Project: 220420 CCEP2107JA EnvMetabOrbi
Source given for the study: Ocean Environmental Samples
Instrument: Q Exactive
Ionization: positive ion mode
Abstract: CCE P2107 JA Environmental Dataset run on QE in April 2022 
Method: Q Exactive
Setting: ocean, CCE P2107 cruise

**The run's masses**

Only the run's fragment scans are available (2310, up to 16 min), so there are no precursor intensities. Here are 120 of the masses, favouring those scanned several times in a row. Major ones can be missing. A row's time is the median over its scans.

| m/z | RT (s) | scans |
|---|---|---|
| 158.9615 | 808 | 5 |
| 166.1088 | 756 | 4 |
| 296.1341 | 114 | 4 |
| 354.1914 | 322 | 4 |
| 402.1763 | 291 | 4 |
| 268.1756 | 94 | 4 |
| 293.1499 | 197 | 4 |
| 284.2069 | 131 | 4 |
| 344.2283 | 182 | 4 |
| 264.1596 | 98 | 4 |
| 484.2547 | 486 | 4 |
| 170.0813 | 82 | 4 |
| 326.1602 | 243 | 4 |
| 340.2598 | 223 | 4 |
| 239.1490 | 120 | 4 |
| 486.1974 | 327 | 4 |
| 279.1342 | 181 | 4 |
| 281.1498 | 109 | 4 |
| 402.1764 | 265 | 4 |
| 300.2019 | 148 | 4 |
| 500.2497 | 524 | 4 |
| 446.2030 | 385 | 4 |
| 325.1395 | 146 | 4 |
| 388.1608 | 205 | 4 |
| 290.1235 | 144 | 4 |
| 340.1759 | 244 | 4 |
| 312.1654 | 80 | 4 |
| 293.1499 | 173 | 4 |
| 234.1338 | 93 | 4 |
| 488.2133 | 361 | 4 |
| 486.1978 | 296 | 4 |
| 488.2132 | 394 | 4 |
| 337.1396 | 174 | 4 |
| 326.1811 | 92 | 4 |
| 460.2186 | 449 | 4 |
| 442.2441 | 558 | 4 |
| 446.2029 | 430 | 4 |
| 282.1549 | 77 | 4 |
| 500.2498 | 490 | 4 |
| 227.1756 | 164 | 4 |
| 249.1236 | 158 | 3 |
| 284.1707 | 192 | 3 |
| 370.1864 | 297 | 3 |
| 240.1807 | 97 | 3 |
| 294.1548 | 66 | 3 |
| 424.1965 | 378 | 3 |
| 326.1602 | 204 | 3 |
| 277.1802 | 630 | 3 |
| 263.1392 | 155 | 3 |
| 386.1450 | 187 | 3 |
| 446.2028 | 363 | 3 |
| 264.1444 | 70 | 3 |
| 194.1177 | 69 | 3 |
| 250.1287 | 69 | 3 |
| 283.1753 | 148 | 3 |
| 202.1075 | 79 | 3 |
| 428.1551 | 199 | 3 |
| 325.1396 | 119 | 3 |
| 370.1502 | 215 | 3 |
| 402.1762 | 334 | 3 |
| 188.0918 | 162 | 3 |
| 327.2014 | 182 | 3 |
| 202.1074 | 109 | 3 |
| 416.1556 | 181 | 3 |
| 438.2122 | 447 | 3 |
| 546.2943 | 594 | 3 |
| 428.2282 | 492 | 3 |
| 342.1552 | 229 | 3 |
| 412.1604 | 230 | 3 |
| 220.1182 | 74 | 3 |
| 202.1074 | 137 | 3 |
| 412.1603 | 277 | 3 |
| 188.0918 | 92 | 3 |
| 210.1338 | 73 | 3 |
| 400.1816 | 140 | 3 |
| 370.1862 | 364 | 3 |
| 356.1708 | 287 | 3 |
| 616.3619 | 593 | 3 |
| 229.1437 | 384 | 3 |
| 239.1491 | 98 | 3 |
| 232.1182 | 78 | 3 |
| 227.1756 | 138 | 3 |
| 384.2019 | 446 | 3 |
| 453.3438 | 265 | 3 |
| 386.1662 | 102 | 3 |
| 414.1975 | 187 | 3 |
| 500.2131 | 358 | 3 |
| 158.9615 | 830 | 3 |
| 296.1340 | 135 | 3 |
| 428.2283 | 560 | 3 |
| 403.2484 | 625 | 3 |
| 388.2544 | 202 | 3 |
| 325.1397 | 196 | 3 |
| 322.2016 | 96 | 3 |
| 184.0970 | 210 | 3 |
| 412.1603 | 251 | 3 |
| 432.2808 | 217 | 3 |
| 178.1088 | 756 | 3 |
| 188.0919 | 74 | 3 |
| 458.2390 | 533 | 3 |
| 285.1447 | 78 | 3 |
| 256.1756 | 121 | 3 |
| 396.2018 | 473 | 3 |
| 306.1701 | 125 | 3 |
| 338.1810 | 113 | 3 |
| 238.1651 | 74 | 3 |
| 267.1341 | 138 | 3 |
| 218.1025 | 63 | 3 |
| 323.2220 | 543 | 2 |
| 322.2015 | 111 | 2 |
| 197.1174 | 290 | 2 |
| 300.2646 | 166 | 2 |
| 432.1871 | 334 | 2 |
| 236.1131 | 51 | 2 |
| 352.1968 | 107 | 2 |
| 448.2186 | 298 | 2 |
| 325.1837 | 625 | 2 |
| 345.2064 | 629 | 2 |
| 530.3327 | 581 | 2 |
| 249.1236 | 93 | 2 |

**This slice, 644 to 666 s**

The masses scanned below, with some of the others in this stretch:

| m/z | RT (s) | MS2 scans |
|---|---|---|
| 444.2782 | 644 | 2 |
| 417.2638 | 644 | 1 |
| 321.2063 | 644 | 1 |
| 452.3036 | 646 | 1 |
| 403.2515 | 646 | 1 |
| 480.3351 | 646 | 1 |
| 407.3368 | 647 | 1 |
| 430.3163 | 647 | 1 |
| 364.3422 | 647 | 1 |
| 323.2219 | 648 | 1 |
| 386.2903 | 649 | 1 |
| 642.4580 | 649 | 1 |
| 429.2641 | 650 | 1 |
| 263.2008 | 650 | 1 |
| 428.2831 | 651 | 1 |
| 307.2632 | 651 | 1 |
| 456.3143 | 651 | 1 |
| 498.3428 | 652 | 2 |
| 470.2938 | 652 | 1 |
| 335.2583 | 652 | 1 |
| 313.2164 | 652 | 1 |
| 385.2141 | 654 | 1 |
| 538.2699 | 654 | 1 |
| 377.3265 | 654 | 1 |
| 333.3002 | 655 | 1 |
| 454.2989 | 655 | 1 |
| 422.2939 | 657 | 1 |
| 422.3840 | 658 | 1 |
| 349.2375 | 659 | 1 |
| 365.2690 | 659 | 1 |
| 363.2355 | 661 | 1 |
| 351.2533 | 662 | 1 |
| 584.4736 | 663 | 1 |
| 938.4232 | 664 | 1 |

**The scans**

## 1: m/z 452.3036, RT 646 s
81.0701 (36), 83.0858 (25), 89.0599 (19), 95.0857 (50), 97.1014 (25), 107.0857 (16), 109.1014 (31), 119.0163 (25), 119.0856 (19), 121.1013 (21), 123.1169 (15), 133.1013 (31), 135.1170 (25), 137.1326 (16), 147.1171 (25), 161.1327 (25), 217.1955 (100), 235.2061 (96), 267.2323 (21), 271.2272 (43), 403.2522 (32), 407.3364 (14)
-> Likely formula C22H42O6S ([M+NH4]+, ion C22H46NO6S+). (p = 0.88)

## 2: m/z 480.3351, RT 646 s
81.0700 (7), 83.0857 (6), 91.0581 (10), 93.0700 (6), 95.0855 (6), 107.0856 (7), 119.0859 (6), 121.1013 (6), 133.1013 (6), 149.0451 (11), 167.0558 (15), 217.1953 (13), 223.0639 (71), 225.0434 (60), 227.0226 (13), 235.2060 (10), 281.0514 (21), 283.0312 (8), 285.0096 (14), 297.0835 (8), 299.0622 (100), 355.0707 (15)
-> By mass alone: 149.0451 C5H9O5+, 121.1013 C9H13+, 107.0856 C8H11+, 93.0700 C7H9+, 81.0700 C6H9+. No confident formula. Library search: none.

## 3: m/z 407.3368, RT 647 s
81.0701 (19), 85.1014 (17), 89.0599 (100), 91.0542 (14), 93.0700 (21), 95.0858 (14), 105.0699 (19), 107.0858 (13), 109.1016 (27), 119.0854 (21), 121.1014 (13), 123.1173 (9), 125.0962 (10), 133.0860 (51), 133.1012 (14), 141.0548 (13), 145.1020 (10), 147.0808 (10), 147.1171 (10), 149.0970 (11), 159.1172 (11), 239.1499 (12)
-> [M+H]+ of C22H46O6; a weak lead is Laureth-5, CCCCCCCCCCCCOCCOCCOCCOCCOCCO or something close to it. (p = 0.53). Likely class: Organooxygen compounds.
Structure candidates for C22H46O6 [M+H]+, most likely first: Laureth-5, CCCCCCCCCCCCOCCOCCOCCOCCOCCO 0.29; other 0.71

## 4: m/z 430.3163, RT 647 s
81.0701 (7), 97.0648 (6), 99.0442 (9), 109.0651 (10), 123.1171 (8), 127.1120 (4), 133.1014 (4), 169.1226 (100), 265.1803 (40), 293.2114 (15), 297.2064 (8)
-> Ion formula probably C23H44NO6+. Another ion of the same compound would help confirm this. (p = 0.59)

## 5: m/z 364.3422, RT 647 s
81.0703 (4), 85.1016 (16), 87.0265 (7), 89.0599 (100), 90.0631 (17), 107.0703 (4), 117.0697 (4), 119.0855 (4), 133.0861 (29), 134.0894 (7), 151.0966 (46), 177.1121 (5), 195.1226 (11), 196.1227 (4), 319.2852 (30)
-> Losses from the precursor: C2H7N to 319.2852. [M+NH4]+ of C20H42O4; a weak lead is 2-[2-(2-tetradecoxyethoxy)ethoxy]ethanol, CCCCCCCCCCCCCCOCCOCCOCCO or something close to it. (p = 0.51) Likely class: Organooxygen compounds.

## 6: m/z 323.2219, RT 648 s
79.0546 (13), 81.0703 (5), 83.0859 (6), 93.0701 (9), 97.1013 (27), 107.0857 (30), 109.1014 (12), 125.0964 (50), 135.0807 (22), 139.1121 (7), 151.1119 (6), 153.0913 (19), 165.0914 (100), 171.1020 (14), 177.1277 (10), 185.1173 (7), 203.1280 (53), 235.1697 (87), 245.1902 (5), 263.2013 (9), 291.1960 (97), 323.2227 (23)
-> Composition C19H31O4+; not identified further. (p = 0.94)

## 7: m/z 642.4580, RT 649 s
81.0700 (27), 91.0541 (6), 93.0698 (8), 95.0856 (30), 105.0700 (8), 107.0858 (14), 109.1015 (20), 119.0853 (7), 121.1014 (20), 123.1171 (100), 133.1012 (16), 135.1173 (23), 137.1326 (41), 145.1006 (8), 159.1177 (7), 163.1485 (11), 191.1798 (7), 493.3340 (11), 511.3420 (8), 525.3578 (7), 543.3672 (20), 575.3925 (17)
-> Ion formula probably C35H64NO9+. (p = 0.79)

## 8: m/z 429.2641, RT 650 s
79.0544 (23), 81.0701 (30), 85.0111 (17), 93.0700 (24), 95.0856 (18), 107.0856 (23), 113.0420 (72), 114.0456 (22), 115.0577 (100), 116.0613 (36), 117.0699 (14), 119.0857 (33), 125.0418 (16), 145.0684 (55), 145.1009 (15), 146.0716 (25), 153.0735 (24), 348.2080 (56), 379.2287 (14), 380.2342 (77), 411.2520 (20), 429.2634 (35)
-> Ion formula probably C26H37O5+. This scan alone may not settle the call. (p = 0.89)

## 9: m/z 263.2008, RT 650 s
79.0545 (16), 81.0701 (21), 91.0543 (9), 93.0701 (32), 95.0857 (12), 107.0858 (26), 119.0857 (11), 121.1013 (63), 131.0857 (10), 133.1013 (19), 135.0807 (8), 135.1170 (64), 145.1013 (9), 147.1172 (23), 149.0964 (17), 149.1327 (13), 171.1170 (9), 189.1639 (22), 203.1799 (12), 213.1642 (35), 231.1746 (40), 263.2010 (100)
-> Composition C17H27O2+; not identified further. (p = 1.00)

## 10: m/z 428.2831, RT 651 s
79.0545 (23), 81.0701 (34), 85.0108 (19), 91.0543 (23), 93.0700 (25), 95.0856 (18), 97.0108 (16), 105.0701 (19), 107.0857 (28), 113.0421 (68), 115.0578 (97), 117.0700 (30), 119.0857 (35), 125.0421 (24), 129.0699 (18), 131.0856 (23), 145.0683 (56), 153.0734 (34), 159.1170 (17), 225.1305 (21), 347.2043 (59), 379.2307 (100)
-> Likely formula C23H38O4S ([M+NH4]+, ion C23H42NO4S+). (p = 0.95)

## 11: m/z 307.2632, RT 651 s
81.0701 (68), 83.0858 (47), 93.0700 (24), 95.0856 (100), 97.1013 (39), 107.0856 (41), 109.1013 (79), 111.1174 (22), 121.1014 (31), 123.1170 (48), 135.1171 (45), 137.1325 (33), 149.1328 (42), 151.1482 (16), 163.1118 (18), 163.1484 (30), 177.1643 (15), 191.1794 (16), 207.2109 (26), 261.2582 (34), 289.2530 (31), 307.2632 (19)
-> Composition C20H35O2+; not identified further. (p = 1.00)

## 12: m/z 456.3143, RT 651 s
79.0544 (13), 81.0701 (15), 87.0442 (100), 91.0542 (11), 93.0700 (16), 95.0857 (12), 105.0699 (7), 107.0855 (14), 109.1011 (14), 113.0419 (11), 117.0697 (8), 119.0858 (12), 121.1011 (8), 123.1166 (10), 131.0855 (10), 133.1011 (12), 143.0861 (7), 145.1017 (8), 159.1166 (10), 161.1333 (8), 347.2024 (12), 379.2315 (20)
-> By mass alone: 109.1011 C8H13+, 107.0855 C8H11+, 93.0700 C7H9+, 87.0442 C4H7O2+, 81.0701 C6H9+. Tentative formulas, best first: C25H46NO4S+, score 0.64. The first would be C25H45NO4S as [M+H]+. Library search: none.

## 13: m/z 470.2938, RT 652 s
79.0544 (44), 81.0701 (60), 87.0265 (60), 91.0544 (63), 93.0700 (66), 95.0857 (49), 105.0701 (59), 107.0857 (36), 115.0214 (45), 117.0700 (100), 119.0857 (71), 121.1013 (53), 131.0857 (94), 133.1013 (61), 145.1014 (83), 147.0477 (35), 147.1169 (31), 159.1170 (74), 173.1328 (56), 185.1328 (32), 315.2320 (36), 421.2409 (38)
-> Ion formula probably C25H44NO5S+. (p = 0.80)

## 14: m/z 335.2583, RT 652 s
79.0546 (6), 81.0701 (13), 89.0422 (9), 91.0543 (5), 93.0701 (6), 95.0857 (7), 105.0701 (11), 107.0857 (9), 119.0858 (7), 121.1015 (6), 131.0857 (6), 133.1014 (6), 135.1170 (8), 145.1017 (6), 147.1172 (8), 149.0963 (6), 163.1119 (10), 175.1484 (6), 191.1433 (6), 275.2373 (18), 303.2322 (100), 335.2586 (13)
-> Likely formula C21H34O3 ([M+H]+, ion C21H35O3+). (p = 0.89)

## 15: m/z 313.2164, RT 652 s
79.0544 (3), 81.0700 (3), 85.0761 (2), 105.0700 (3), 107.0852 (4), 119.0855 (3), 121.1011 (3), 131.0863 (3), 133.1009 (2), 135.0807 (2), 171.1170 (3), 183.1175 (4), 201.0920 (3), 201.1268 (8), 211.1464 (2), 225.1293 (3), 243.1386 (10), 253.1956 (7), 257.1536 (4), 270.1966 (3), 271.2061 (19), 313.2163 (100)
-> Composition C21H29O2+; not identified further. (p = 1.00)

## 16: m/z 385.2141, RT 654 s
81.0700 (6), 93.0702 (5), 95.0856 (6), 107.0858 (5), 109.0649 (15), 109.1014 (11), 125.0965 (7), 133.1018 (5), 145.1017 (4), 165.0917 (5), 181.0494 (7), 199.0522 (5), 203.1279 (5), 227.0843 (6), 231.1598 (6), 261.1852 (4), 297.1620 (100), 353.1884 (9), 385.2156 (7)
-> By mass alone: 125.0965 C8H13O+, 109.1014 C8H13+, 109.0649 C7H9O+, 95.0856 C7H11+, 81.0700 C6H9+. Tentative formulas, best first: C20H34O5P+, score 0.23. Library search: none.

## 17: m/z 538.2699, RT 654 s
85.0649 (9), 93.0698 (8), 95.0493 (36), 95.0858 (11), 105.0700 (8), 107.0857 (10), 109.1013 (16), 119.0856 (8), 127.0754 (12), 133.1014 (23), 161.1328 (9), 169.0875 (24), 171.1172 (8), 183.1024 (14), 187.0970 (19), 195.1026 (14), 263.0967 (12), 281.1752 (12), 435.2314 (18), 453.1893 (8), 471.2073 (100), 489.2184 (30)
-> By mass alone: 133.1014 C10H13+, 127.0754 C7H11O2+, 109.1013 C8H13+, 95.0858 C7H11+, 95.0493 C6H7O+. No confident formula. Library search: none.

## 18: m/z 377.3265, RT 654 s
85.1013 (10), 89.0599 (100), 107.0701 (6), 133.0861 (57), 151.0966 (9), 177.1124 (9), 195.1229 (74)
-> Likely formula C21H44O5 ([M+H]+, ion C21H45O5+). (p = 0.97). Likely class: Organooxygen compounds.
Structure candidates for C21H44O5 [M+H]+, most likely first: 2-[2-[2-(2-tridecoxyethoxy)ethoxy]ethoxy]ethanol, CCCCCCCCCCCCCOCCOCCOCCOCCO 0.43; 2-[2-[2-[2-(11-methyldodecoxy)ethoxy]ethoxy]ethoxy]ethanol, CC(C)CCCCCCCCCCOCCOCCOCCOCCO 0.05; other 0.52

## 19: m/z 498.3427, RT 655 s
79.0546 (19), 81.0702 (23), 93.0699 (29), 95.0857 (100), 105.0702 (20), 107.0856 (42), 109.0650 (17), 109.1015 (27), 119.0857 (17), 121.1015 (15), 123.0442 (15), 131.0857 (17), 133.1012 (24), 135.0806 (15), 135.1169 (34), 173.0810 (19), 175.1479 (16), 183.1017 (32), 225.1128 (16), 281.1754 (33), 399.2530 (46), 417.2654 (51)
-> Likely formula C27H44O7 ([M+NH4]+, ion C27H48NO7+). (p = 0.93)

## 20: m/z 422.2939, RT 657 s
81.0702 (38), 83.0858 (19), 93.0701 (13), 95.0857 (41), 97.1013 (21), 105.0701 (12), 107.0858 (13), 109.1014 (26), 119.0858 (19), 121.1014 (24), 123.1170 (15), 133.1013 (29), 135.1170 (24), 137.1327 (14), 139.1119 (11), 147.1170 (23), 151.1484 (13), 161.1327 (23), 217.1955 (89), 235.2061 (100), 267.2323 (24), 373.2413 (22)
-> Likely formula C21H40O5S ([M+NH4]+, ion C21H44NO5S+). (p = 0.85)

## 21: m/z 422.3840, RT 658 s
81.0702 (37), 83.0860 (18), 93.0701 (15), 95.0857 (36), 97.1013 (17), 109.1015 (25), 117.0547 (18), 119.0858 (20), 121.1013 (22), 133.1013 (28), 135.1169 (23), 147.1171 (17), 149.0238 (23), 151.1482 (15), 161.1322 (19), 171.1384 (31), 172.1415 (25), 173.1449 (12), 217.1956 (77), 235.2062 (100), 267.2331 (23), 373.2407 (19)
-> Likely formula C23H48O5 ([M+NH4]+, ion C23H52NO5+). This scan alone may not settle the call. (p = 0.79).
Structure candidates for C23H48O5 [M+NH4]+, most likely first: 2-[2-[2-(2-pentadecoxyethoxy)ethoxy]ethoxy]ethanol, CCCCCCCCCCCCCCCOCCOCCOCCOCCO 0.38; CC(C)CCCC(C)CCCC(C)CCOCCOCCOCCOCCO 0.04; other 0.58

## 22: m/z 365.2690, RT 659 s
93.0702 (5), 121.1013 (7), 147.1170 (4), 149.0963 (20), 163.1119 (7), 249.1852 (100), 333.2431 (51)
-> Composition C22H37O4+; not identified further. (p = 0.99)

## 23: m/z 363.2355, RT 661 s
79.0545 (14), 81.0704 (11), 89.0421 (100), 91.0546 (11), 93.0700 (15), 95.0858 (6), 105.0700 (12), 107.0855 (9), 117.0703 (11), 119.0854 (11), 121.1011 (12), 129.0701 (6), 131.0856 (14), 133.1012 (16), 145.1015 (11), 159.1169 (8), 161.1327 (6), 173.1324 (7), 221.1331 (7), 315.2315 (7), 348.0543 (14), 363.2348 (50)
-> By mass alone: 133.1012 C10H13+, 131.0856 C10H11+, 105.0700 C8H9+, 93.0700 C7H9+, 79.0545 C6H7+. Tentative formulas, best first: C22H35O2S+, score 0.86. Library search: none.

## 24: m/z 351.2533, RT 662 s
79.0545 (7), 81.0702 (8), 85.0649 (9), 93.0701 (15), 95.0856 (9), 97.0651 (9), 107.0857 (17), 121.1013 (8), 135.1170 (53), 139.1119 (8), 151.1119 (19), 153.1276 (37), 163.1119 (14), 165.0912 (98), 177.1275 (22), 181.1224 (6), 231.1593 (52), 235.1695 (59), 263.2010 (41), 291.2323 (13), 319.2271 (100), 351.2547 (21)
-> Likely formula C21H34O4 ([M+H]+, ion C21H35O4+). (p = 0.88)

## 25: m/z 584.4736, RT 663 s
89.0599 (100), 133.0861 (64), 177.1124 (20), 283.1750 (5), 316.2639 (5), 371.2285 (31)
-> [M+NH4]+ of C30H62O9; a weak lead is CCCCCCCCCCCCCCOCCOCCOCCOCCOCCOCCOCCOCCO or something close to it. (p = 0.60) Likely class: Organooxygen compounds.

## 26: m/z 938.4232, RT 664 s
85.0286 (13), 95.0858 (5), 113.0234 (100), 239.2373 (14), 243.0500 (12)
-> By mass alone: 113.0234 C5H5O3+, 85.0286 C4H5O2+. No confident formula. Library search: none.

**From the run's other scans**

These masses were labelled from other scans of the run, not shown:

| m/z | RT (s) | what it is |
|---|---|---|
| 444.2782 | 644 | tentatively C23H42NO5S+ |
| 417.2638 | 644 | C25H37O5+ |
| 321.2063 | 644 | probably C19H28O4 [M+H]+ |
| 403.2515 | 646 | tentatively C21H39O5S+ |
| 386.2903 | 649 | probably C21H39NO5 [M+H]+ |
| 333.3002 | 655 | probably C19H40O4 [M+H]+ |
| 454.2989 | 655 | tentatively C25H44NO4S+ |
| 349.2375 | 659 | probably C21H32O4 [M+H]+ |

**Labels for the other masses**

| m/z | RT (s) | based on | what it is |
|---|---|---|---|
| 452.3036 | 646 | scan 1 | probably C22H42O6S [M+NH4]+ |
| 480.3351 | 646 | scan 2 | not assigned |
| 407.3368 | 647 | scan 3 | tentatively Laureth-5 or an isomer, C22H46O6 [M+H]+, usually a lab contaminant |
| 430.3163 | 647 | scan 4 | tentatively C23H44NO6+ |
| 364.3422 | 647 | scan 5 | tentatively 2-[2-(2-tetradecoxyethoxy)ethoxy]ethanol or an isomer, C20H42O4 [M+NH4]+, usually a lab contaminant |
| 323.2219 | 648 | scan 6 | C19H31O4+ |
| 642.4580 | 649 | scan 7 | tentatively C35H64NO9+ |
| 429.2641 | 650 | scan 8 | tentatively C26H37O5+ |
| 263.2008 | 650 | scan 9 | C17H27O2+ |
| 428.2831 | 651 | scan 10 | probably C23H38O4S [M+NH4]+ |
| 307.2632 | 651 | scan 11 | C20H35O2+ |
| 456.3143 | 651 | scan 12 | not assigned |
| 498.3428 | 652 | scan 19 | probably C27H44O7 [M+NH4]+ |
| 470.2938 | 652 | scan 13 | tentatively C25H44NO5S+ |
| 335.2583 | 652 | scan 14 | probably C21H34O3 [M+H]+ |
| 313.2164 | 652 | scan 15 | C21H29O2+ |
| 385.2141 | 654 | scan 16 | not assigned |
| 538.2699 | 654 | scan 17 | not assigned |
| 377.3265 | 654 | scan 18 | probably C21H44O5 [M+H]+ |
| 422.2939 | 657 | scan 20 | probably C21H40O5S [M+NH4]+ |
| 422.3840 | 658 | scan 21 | probably C23H48O5 [M+NH4]+ |
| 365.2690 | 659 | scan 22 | C22H37O4+ |
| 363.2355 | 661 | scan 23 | not assigned |
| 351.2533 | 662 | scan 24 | probably C21H34O4 [M+H]+ |
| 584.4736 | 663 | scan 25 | tentatively CCCCCCCCCCCCCCOCCOCCOCCOCCOCCOCCOCCOCCO or an isomer, C30H62O9 [M+NH4]+, usually a lab contaminant |
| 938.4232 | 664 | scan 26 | not assigned |